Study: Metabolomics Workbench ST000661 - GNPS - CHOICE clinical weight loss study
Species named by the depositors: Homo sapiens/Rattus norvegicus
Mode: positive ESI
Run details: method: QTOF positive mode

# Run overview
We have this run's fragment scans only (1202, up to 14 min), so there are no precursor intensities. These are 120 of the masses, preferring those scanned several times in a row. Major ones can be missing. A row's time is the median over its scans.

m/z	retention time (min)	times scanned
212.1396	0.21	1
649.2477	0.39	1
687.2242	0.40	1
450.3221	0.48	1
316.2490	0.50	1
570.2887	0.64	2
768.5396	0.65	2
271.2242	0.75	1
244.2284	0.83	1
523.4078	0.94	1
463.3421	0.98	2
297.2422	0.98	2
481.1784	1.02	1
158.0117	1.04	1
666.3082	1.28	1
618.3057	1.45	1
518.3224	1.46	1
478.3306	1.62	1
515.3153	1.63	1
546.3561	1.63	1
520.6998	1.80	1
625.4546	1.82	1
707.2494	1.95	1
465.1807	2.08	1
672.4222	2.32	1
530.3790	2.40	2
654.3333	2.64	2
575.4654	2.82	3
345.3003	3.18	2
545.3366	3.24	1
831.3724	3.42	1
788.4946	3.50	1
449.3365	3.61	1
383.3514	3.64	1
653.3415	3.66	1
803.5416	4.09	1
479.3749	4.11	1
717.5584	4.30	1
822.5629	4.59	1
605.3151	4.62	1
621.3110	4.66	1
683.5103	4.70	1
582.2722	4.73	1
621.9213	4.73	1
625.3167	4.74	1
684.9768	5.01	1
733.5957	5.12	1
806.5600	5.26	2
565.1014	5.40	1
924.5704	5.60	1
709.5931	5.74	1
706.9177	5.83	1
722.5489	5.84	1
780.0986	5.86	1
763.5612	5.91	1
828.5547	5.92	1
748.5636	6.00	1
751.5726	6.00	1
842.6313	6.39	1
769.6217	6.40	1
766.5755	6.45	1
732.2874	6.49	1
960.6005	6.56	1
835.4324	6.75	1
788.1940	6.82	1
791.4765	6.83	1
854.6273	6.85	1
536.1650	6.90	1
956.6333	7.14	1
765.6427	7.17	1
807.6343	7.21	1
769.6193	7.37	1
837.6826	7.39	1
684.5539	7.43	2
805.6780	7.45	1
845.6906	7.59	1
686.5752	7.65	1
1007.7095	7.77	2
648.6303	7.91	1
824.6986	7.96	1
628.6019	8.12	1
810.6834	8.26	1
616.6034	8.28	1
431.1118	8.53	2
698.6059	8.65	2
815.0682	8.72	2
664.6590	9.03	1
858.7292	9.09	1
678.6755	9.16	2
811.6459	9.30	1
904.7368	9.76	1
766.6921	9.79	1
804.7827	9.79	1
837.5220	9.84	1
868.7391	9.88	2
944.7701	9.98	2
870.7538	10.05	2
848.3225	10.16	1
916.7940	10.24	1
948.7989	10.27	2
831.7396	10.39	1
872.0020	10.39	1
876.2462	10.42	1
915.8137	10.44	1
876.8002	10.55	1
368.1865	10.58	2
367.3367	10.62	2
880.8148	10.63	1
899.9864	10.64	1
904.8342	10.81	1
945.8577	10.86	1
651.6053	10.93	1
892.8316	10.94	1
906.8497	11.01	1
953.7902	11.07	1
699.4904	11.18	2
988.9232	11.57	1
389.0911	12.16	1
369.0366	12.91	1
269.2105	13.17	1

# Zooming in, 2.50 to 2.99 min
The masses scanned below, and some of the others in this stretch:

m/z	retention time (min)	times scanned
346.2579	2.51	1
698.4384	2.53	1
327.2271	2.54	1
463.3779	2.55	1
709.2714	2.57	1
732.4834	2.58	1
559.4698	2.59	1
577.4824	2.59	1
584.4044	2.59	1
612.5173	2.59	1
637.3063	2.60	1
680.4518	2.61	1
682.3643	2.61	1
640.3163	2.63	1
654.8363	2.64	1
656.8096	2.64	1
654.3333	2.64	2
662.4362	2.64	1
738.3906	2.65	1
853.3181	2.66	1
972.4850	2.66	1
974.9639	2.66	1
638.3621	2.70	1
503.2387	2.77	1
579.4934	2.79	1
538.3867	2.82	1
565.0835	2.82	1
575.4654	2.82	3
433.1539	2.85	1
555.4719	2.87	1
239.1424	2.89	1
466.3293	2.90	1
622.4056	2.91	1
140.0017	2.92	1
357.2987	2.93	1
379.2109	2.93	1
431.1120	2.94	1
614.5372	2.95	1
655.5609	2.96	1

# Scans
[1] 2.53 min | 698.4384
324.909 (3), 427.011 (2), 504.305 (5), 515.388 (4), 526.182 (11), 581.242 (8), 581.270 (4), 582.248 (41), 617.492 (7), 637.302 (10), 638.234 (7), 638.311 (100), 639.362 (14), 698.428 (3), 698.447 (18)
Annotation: Ion formula probably C35H66NNaO9P+. This ion alone may not settle the call. Much of the strong signal is not assigned to this ion.

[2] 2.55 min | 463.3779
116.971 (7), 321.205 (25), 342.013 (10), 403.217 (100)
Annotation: Ion formula probably C29H51O4+. A better scan would help confirm this.

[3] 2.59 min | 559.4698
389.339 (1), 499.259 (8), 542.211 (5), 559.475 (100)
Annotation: Ion formula probably C36H63O4+. This ion alone may not settle the call.

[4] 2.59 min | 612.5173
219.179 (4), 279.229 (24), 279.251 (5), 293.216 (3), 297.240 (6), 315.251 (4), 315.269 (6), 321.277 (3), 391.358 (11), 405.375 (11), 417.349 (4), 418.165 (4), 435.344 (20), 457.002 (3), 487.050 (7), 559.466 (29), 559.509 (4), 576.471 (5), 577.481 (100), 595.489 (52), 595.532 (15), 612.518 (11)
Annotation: Ion formula probably C36H70NO6+. This ion alone may not settle the call.

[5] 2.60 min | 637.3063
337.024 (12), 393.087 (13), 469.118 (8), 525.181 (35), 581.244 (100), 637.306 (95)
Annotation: Ion formula probably C33H51O8P2+. This ion alone may not settle the call.
Assigned peaks: m/z 337.024 C11H15O8P2+; m/z 393.087 C15H23O8P2+; m/z 469.118 C21H27O8P2+; m/z 525.181 C25H35O8P2+; m/z 581.244 C29H43O8P2+ (C4H8 lost); m/z 637.306 precursor

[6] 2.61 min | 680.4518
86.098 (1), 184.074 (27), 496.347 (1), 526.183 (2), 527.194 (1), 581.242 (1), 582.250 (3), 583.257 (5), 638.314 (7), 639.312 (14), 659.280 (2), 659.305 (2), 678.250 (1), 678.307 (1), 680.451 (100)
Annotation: Ion formula probably C34H67NO10P+.

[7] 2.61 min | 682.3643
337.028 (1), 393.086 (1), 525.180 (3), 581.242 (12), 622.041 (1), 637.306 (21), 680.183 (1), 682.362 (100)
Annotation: Formula candidates: C31H56NO15+ 0.36. Mass differences fit C2H7N to 637.306.

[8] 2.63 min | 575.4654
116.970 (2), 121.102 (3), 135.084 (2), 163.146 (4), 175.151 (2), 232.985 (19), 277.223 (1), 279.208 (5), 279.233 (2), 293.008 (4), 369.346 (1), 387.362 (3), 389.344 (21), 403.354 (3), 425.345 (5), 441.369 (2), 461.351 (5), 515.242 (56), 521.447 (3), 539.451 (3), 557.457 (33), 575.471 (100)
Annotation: Ion formula probably C36H63O5+. A better scan would help confirm this.

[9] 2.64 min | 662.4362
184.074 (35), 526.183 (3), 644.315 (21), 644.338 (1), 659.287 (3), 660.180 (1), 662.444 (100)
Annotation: Probably PS O-28:2, C34H64NO9P, as [M+H]+. A better scan would help confirm this.
Assigned peaks: m/z 184.074 C5H15NO4P+; m/z 662.444 precursor

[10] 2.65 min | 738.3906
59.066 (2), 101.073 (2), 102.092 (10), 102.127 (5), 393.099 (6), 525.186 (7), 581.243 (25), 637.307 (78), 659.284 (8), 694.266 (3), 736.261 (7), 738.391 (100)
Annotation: Low-mass fragments fit 102.127 C6H16N+, 102.092 C5H12NO+.

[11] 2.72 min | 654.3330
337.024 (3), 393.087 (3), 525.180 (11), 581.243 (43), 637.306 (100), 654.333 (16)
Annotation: Tentatively CC(C)(C)c1ccc(OP2(=O)OCC3(CO2)COP(=O)(Oc2ccc(C(C)(C)C)cc2C(C)(C)C)OC3)c(C(C)(C)C)c1 (C33H50O8P2, [M+NH4]+).
Structure candidates for C33H50O8P2 [M+NH4]+, most likely first: CC(C)(C)c1ccc(OP2(=O)OCC3(CO2)COP(=O)(Oc2ccc(C(C)(C)C)cc2C(C)(C)C)OC3)c(C(C)(C)C)c1 0.63; something else 0.37
Assigned peaks: m/z 525.180 C25H35O8P2+; m/z 581.243 C29H43O8P2+ (C4H11N lost); m/z 637.306 C33H51O8P2+ (NH3 lost); m/z 654.333 precursor

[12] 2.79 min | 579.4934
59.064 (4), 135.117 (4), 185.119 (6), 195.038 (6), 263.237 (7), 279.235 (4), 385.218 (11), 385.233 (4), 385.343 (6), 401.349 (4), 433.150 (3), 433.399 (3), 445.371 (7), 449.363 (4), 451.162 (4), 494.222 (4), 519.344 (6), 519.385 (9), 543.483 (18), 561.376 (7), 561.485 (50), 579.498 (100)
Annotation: Mass differences fit H2O to 561.485. Low-mass fragments fit 135.117 C10H15+.

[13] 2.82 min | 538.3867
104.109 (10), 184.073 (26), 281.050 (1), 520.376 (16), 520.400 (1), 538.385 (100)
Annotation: Tentatively the lipid LPC 19:0 (C27H56NO7P, [M+H]+).
Assigned peaks: m/z 184.073 C5H15NO4P+; m/z 520.376 C27H55NO6P+ (H2O lost); m/z 538.385 precursor

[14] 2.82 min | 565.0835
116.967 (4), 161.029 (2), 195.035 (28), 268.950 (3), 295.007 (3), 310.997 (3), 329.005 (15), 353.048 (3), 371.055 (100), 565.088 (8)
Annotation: Formula candidates: C16H27N2O16P2+ 0.31.

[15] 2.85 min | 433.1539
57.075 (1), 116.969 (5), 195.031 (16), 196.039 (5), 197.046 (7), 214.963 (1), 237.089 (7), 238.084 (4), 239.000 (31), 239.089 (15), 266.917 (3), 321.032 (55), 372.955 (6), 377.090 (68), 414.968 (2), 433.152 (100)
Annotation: Formula candidates: C20H25N4O5S+ 0.14. Mass differences fit C4H8 to 377.090.

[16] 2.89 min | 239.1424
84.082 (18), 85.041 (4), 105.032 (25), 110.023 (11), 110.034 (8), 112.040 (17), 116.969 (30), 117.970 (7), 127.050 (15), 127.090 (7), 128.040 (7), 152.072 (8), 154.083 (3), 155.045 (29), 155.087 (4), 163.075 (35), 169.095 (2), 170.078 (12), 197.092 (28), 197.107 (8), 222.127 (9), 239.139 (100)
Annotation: Unassigned.

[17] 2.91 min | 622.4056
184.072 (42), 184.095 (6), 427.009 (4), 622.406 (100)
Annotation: Composition C31H61NO9P+; not identified further. A better scan would help confirm this.

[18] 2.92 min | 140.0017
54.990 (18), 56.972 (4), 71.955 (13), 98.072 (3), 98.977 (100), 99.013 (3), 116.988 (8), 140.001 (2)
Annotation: Likely inorganic or metal-containing ion.

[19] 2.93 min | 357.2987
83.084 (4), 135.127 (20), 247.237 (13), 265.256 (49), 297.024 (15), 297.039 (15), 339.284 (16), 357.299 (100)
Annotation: Ion formula probably C21H41O4+.

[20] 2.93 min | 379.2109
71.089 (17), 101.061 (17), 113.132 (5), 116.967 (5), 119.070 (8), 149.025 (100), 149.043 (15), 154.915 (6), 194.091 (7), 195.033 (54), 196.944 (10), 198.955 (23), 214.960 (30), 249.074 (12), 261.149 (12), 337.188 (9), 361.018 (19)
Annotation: Composition C21H31O6+; not identified further. A better scan would help confirm this.

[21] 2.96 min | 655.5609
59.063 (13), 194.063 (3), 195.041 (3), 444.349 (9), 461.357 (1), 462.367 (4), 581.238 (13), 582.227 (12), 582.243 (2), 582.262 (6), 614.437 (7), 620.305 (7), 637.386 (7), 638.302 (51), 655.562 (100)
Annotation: Composition C38H75N2O6+; not identified further. This ion alone may not settle the call.

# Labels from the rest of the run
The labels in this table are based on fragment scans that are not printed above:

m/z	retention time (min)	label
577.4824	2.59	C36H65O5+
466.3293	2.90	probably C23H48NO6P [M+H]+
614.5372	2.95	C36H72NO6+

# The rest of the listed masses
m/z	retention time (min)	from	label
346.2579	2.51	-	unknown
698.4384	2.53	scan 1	tentatively C35H66NNaO9P+ (the spectrum may be mixed)
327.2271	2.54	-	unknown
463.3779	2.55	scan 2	tentatively C29H51O4+
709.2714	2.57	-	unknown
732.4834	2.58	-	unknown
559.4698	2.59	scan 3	tentatively C36H63O4+
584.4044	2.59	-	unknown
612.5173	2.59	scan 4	tentatively C36H70NO6+
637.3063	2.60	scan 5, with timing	probably [M+H]+ of the molecule that gives 654.3333 (C33H50O8P2), usually a lab contaminant
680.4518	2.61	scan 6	tentatively C34H67NO10P+
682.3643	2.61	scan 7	unknown
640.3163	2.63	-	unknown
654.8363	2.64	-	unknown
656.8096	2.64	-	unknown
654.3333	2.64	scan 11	tentatively CC(C)(C)c1ccc(OP2(=O)OCC3(CO2)COP(=O)(Oc2ccc(C(C)(C)C)cc2C(C)(C)C)OC3)c(C(C)(C)C)c1, C33H50O8P2 [M+NH4]+, usually a lab contaminant
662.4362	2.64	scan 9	likely PS O-28:2, C34H64NO9P [M+H]+
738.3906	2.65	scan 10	unknown
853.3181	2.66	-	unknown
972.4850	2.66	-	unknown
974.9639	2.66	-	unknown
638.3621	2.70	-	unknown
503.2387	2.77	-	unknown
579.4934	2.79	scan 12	unknown
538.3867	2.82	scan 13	tentatively LPC 19:0, C27H56NO7P [M+H]+
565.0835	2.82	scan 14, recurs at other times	unknown (perhaps background, or a peak's tail)
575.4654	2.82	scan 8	tentatively C36H63O5+
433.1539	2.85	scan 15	unknown
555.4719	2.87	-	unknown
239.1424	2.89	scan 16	unknown
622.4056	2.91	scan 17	probably C31H61NO9P+
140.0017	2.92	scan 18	probably an inorganic or metal-containing ion
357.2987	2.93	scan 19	tentatively C21H41O4+
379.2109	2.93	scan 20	probably C21H31O6+
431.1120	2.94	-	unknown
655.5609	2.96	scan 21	probably C38H75N2O6+

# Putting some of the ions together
- At 2.64 min, 2 masses probably come from one molecule, tentatively CC(C)(C)c1ccc(OP2(=O)OCC3(CO2)COP(=O)(Oc2ccc(C(C)(C)C)cc2C(C)(C)C)OC3)c(C(C)(C)C)c1 (C33H50O8P2), usually a lab contaminant: 654.3333 [M+NH4]+ and 637.3063 [M+H]+.